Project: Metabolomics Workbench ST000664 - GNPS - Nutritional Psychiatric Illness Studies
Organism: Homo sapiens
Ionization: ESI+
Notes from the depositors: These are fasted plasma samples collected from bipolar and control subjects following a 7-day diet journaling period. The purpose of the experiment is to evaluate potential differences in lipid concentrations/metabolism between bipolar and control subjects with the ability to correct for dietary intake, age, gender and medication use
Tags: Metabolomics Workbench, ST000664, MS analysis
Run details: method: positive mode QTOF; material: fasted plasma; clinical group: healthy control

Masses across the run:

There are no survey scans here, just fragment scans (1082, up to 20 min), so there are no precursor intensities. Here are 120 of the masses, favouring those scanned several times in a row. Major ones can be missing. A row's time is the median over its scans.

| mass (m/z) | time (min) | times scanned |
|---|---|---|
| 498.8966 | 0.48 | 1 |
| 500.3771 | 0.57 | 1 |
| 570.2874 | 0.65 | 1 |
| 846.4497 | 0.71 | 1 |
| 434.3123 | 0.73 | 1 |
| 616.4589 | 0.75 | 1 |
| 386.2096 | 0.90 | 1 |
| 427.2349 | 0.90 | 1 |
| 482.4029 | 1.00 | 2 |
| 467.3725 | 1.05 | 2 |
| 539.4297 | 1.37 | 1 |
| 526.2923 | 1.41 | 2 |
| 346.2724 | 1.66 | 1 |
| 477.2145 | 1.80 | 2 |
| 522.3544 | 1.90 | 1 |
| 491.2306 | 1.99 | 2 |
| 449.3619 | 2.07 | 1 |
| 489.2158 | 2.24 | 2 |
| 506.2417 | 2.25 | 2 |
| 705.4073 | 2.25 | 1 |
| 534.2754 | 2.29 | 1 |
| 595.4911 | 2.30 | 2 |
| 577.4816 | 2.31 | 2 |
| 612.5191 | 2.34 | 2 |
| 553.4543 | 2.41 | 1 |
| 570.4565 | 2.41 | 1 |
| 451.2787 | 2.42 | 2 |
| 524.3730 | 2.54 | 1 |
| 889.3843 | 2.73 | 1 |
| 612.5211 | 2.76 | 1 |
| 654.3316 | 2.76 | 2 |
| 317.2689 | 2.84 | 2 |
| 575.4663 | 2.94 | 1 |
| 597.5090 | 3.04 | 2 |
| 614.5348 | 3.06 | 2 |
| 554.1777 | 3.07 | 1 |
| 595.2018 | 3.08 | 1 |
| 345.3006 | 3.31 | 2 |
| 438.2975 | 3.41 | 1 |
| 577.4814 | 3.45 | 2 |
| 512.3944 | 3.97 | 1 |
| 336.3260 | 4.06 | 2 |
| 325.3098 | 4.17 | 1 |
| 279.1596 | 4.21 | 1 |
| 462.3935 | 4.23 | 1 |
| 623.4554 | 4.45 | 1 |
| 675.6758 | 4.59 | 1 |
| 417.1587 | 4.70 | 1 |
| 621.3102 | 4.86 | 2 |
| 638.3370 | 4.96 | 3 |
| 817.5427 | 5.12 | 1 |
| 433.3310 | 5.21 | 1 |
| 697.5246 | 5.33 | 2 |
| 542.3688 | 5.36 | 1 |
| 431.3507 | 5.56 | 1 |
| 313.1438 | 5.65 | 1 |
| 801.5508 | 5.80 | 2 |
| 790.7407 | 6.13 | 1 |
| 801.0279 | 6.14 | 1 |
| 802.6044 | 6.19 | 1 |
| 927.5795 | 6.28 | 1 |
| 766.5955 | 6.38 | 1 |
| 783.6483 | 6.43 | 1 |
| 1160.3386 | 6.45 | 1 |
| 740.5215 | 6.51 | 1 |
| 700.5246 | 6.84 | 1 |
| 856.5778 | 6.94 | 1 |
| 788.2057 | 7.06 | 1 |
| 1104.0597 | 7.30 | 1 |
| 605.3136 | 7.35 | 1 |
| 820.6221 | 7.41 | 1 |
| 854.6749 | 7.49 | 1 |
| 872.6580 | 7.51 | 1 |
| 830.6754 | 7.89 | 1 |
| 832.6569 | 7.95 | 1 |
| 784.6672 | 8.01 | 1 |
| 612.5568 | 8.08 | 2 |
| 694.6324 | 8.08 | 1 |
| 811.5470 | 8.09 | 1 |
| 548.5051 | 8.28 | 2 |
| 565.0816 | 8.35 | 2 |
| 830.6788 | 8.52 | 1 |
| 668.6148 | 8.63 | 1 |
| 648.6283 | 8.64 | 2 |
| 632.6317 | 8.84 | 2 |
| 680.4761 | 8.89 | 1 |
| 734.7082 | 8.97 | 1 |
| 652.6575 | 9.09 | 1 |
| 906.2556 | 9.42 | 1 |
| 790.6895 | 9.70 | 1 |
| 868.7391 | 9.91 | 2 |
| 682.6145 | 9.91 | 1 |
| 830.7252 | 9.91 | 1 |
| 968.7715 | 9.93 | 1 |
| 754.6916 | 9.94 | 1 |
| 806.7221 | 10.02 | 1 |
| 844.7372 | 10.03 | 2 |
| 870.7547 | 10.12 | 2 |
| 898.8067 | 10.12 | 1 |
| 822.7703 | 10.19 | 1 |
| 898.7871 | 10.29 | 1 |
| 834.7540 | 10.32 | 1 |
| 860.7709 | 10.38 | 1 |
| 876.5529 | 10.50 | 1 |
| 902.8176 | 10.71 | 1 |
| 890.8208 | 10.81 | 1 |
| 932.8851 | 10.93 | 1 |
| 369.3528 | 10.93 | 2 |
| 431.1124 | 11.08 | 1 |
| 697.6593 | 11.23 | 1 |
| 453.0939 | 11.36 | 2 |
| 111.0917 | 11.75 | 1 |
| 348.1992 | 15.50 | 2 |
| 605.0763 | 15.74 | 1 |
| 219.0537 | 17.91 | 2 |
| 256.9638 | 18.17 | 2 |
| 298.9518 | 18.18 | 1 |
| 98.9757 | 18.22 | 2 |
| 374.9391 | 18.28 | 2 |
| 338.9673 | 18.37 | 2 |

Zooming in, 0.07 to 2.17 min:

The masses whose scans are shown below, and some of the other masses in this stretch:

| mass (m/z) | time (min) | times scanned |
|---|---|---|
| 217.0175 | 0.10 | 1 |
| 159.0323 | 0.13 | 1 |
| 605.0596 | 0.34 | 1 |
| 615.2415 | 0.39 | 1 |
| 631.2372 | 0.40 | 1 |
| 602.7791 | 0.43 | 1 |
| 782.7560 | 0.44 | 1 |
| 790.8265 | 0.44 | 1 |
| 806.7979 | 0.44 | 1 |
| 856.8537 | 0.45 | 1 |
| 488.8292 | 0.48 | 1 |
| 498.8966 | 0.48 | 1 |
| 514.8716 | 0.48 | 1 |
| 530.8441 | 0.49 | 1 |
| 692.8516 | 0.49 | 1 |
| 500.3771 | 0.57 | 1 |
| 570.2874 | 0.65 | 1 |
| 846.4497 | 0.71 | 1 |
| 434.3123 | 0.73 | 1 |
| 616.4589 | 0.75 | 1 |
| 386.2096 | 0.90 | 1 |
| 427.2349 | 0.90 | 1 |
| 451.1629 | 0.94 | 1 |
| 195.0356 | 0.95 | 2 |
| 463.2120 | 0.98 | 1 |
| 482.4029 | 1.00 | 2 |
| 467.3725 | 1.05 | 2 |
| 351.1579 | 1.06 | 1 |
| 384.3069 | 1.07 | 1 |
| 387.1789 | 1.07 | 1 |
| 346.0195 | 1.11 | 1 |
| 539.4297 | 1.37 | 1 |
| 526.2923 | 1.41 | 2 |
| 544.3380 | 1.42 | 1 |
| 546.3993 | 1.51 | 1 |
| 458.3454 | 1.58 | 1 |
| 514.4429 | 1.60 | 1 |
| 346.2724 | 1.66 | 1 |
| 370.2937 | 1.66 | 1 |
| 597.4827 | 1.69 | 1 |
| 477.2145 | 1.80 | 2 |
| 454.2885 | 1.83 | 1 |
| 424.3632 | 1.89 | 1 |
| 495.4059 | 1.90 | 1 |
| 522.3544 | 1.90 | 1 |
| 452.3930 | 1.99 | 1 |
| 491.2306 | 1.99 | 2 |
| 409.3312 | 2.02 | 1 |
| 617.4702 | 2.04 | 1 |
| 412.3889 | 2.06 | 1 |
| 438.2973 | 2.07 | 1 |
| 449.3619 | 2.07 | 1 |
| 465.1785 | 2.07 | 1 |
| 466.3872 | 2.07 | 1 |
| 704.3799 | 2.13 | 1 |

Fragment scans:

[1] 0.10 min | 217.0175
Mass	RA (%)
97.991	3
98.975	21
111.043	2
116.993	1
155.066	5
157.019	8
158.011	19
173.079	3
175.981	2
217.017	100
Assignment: Probably not a sample metabolite as such: iron adduct ion, FeC10H11NO+.

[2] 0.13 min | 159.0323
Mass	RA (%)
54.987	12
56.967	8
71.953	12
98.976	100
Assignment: Reads as inorganic or metal-containing ion.

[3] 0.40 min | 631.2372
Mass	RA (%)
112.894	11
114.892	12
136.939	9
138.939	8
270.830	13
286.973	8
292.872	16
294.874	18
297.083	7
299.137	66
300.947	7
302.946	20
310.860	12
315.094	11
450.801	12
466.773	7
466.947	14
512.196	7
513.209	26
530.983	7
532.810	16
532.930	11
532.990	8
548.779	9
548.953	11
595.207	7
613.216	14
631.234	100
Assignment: Best ion formula, uncertain: C30H40NaO13+. A better scan would help confirm this. Much of the strong signal is not assigned to this ion.

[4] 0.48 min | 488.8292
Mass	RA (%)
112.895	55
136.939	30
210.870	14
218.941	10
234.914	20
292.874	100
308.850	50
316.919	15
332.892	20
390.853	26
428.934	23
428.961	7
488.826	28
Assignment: Reads as inorganic or metal-containing ion.

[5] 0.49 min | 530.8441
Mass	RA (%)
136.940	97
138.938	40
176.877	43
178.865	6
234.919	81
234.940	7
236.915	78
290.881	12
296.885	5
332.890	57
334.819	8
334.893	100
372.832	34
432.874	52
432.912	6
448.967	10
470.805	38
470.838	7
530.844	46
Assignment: Reads as inorganic or metal-containing ion.

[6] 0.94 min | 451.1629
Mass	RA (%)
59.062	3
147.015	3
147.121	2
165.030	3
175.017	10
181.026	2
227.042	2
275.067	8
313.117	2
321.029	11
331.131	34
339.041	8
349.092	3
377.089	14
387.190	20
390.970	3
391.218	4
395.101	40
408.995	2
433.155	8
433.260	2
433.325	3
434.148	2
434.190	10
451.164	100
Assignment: Losses from the precursor: H2O to 433.155, C4H8 to 395.101. Formula candidates: C21H28N2O7P+, score 0.43. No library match.

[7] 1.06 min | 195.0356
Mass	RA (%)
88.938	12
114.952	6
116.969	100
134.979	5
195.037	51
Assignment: Reads as inorganic or metal-containing ion.

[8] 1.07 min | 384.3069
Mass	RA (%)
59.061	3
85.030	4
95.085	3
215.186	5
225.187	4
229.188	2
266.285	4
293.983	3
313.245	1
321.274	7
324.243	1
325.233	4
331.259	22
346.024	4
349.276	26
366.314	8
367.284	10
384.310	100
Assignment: Losses from the precursor: C3H9N to 325.233. By mass alone: 95.085 C7H11+, 59.061 C2H7N2+. No formula scored well. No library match.

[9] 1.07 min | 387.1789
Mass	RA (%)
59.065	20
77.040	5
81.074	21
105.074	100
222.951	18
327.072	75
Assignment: Best ion formula, uncertain: C22H27O6+. A better scan would help confirm this.

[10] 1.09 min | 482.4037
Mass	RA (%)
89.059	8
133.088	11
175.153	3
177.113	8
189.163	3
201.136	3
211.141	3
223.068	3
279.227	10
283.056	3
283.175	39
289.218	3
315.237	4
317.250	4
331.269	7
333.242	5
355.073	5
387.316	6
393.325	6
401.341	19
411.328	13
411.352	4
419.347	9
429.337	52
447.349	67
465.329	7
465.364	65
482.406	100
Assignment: Ion formula C25H56NO7+; adduct and structure open. A better scan would help confirm this.

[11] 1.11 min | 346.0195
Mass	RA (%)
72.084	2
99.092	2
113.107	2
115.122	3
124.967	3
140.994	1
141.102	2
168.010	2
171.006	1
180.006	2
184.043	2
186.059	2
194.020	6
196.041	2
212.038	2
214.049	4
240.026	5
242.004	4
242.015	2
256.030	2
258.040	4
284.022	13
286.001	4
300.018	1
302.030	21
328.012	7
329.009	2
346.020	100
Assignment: Losses from the precursor: H2O to 328.012, CO2 to 302.030, C2H4O2 to 286.001. Formula candidates: C10H13NNaO9S+, score 0.50. If right, neutral C10H13NO9S, [M+Na]+. Under C10H13NNaO9S+: peaks explained: 328.012 C10H11NNaO8S+, 302.030 C9H13NNaO7S+, 300.018 C9H11NNaO7S+, 284.022 C9H11NNaO6S+, 258.040 C8H13NNaO5S+, 196.041 C7H11NNaO2S+, 184.043 C8H10NO2S+, 168.010 C5H7NNaO2S+, 124.967 C3H2NaO2S+. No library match.

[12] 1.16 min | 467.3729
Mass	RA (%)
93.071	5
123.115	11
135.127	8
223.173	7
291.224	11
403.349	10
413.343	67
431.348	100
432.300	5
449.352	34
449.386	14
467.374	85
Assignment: Best ion formula, uncertain: C28H51O5+.

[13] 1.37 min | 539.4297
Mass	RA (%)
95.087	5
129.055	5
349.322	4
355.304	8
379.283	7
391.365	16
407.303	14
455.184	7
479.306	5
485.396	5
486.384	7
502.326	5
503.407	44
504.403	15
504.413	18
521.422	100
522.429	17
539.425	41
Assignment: Best ion formula, uncertain: C32H59O6+.
Peak assignments: 522.429 C32H58O5+•; 521.422 C32H57O5+ loss of H2O; 503.407 C32H55O4+ loss of 2 H2O; 485.396 C32H53O3+ loss of 3 H2O; 379.283 C23H39O4+; 129.055 C6H9O3+; 95.087 C7H11+

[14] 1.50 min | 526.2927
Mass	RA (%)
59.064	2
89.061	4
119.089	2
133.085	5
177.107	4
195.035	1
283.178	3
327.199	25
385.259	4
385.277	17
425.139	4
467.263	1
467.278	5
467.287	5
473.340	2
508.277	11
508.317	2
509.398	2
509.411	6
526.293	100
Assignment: Level 3: LPE 22:6 | C27H44NO7P | [M+H]+.
Peak assignments: 526.293 C27H45NO7P+ (precursor); 467.278 C25H42NO5P+•; 385.277 C25H37O3+; 283.178 C15H25NO4+•

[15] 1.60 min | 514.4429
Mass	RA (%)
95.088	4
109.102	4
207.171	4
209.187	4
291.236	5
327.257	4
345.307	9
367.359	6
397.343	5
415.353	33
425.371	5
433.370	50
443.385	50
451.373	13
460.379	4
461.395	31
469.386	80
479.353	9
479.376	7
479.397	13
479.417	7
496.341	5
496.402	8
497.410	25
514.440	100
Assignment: Losses from the precursor: C2H7N to 469.386. By mass alone: 109.102 C8H13+. No formula scored well. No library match.

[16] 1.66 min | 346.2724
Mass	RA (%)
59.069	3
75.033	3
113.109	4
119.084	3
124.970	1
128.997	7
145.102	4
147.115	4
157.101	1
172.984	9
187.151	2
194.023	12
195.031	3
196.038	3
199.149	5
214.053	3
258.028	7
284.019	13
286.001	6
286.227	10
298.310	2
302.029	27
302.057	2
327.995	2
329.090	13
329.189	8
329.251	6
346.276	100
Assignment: Best ion formula, uncertain: C22H36NO2+. A better scan would help confirm this.

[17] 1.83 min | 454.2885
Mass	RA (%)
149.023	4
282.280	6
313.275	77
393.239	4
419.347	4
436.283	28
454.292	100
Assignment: Tentatively the lipid LPE 16:0 (C21H44NO7P, [M+H]+).
Peak assignments: 454.292 C21H45NO7P+ (precursor); 436.283 C21H43NO6P+ loss of H2O; 393.239 C19H38O6P+ loss of C2H7NO; 313.275 C19H37O3+; 282.280 C18H36NO+; 149.023 C8H5O3+

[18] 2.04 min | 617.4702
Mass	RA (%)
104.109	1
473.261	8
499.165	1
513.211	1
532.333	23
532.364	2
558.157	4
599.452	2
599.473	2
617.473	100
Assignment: Best ion formula, uncertain: C36H66NaO6+. This ion alone may not settle the call.

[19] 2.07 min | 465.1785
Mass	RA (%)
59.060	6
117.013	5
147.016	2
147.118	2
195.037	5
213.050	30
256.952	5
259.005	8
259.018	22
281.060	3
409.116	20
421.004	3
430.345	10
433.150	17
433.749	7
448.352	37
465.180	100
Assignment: Losses from the precursor: C4H8 to 409.116. By mass alone: 147.118 C11H15+, 59.060 C2H7N2+. No formula scored well. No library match.

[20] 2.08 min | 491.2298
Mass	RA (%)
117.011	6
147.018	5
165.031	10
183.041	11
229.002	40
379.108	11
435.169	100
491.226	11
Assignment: Best ion formula, uncertain: C23H41O7P2+. Likely class: Benzene and substituted derivatives.
Peak assignments: 435.169 C19H33O7P2+ loss of C4H8; 379.108 C15H25O7P2+; 229.002 C5H11O6P2+; 165.031 C5H10O4P+

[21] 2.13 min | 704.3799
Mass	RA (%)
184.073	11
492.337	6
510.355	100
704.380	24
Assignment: Formula candidates: C41H54NO9+, score 0.10. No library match.

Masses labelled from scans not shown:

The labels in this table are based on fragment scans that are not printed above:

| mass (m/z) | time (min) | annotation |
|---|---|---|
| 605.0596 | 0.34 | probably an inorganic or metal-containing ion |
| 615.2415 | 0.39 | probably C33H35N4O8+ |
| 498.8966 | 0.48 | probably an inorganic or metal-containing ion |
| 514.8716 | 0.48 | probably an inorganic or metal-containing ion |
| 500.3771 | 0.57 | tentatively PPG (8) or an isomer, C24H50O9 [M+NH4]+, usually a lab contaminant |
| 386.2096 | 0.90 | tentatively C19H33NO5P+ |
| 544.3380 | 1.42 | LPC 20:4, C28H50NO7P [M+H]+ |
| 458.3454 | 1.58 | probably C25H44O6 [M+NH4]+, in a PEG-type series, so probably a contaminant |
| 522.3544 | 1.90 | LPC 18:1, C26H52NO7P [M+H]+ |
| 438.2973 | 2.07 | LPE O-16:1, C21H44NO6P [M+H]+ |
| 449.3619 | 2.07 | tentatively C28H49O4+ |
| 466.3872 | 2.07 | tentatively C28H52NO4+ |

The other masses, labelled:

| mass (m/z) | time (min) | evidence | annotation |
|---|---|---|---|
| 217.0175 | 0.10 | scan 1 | probably an iron adduct ion |
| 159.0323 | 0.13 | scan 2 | probably an inorganic or metal-containing ion |
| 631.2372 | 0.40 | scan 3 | tentatively C30H40NaO13+ (the spectrum may be mixed) |
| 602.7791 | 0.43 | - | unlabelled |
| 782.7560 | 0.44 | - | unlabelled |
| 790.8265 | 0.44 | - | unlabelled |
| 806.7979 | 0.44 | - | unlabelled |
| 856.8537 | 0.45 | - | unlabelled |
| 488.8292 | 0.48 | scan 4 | probably an inorganic or metal-containing ion |
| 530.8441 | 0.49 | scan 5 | probably an inorganic or metal-containing ion |
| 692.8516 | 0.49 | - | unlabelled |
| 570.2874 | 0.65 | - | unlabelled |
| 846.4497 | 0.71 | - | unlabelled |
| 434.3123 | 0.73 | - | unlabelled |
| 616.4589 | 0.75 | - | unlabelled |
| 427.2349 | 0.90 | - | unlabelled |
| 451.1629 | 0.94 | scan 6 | unlabelled |
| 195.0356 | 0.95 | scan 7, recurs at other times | probably an inorganic or metal-containing ion (perhaps background, or a peak's tail) |
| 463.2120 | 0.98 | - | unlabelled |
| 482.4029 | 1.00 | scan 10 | probably C25H56NO7+ |
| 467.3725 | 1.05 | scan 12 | tentatively C28H51O5+ |
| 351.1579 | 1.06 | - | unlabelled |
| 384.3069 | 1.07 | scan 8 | unlabelled |
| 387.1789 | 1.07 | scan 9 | tentatively C22H27O6+ |
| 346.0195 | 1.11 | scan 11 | unlabelled |
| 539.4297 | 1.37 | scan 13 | tentatively C32H59O6+ |
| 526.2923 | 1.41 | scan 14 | LPE 22:6, C27H44NO7P [M+H]+ |
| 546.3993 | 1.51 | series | probably an ethoxylated polymer, one of a series with steps of C2H4O |
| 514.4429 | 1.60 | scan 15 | unlabelled |
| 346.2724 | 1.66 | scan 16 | tentatively C22H36NO2+ |
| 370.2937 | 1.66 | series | probably an ethoxylated polymer, one of a series with steps of C2H4O |
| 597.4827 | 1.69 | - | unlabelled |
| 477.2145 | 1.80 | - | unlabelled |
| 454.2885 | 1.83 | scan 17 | tentatively LPE 16:0, C21H44NO7P [M+H]+ |
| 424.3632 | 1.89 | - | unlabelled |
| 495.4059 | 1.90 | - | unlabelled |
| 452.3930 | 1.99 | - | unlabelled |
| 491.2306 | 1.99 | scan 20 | tentatively C23H41O7P2+ |
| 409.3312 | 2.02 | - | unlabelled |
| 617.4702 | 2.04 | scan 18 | tentatively C36H66NaO6+ |
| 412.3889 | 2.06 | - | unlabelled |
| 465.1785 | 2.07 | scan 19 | unlabelled |
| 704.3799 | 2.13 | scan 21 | unlabelled |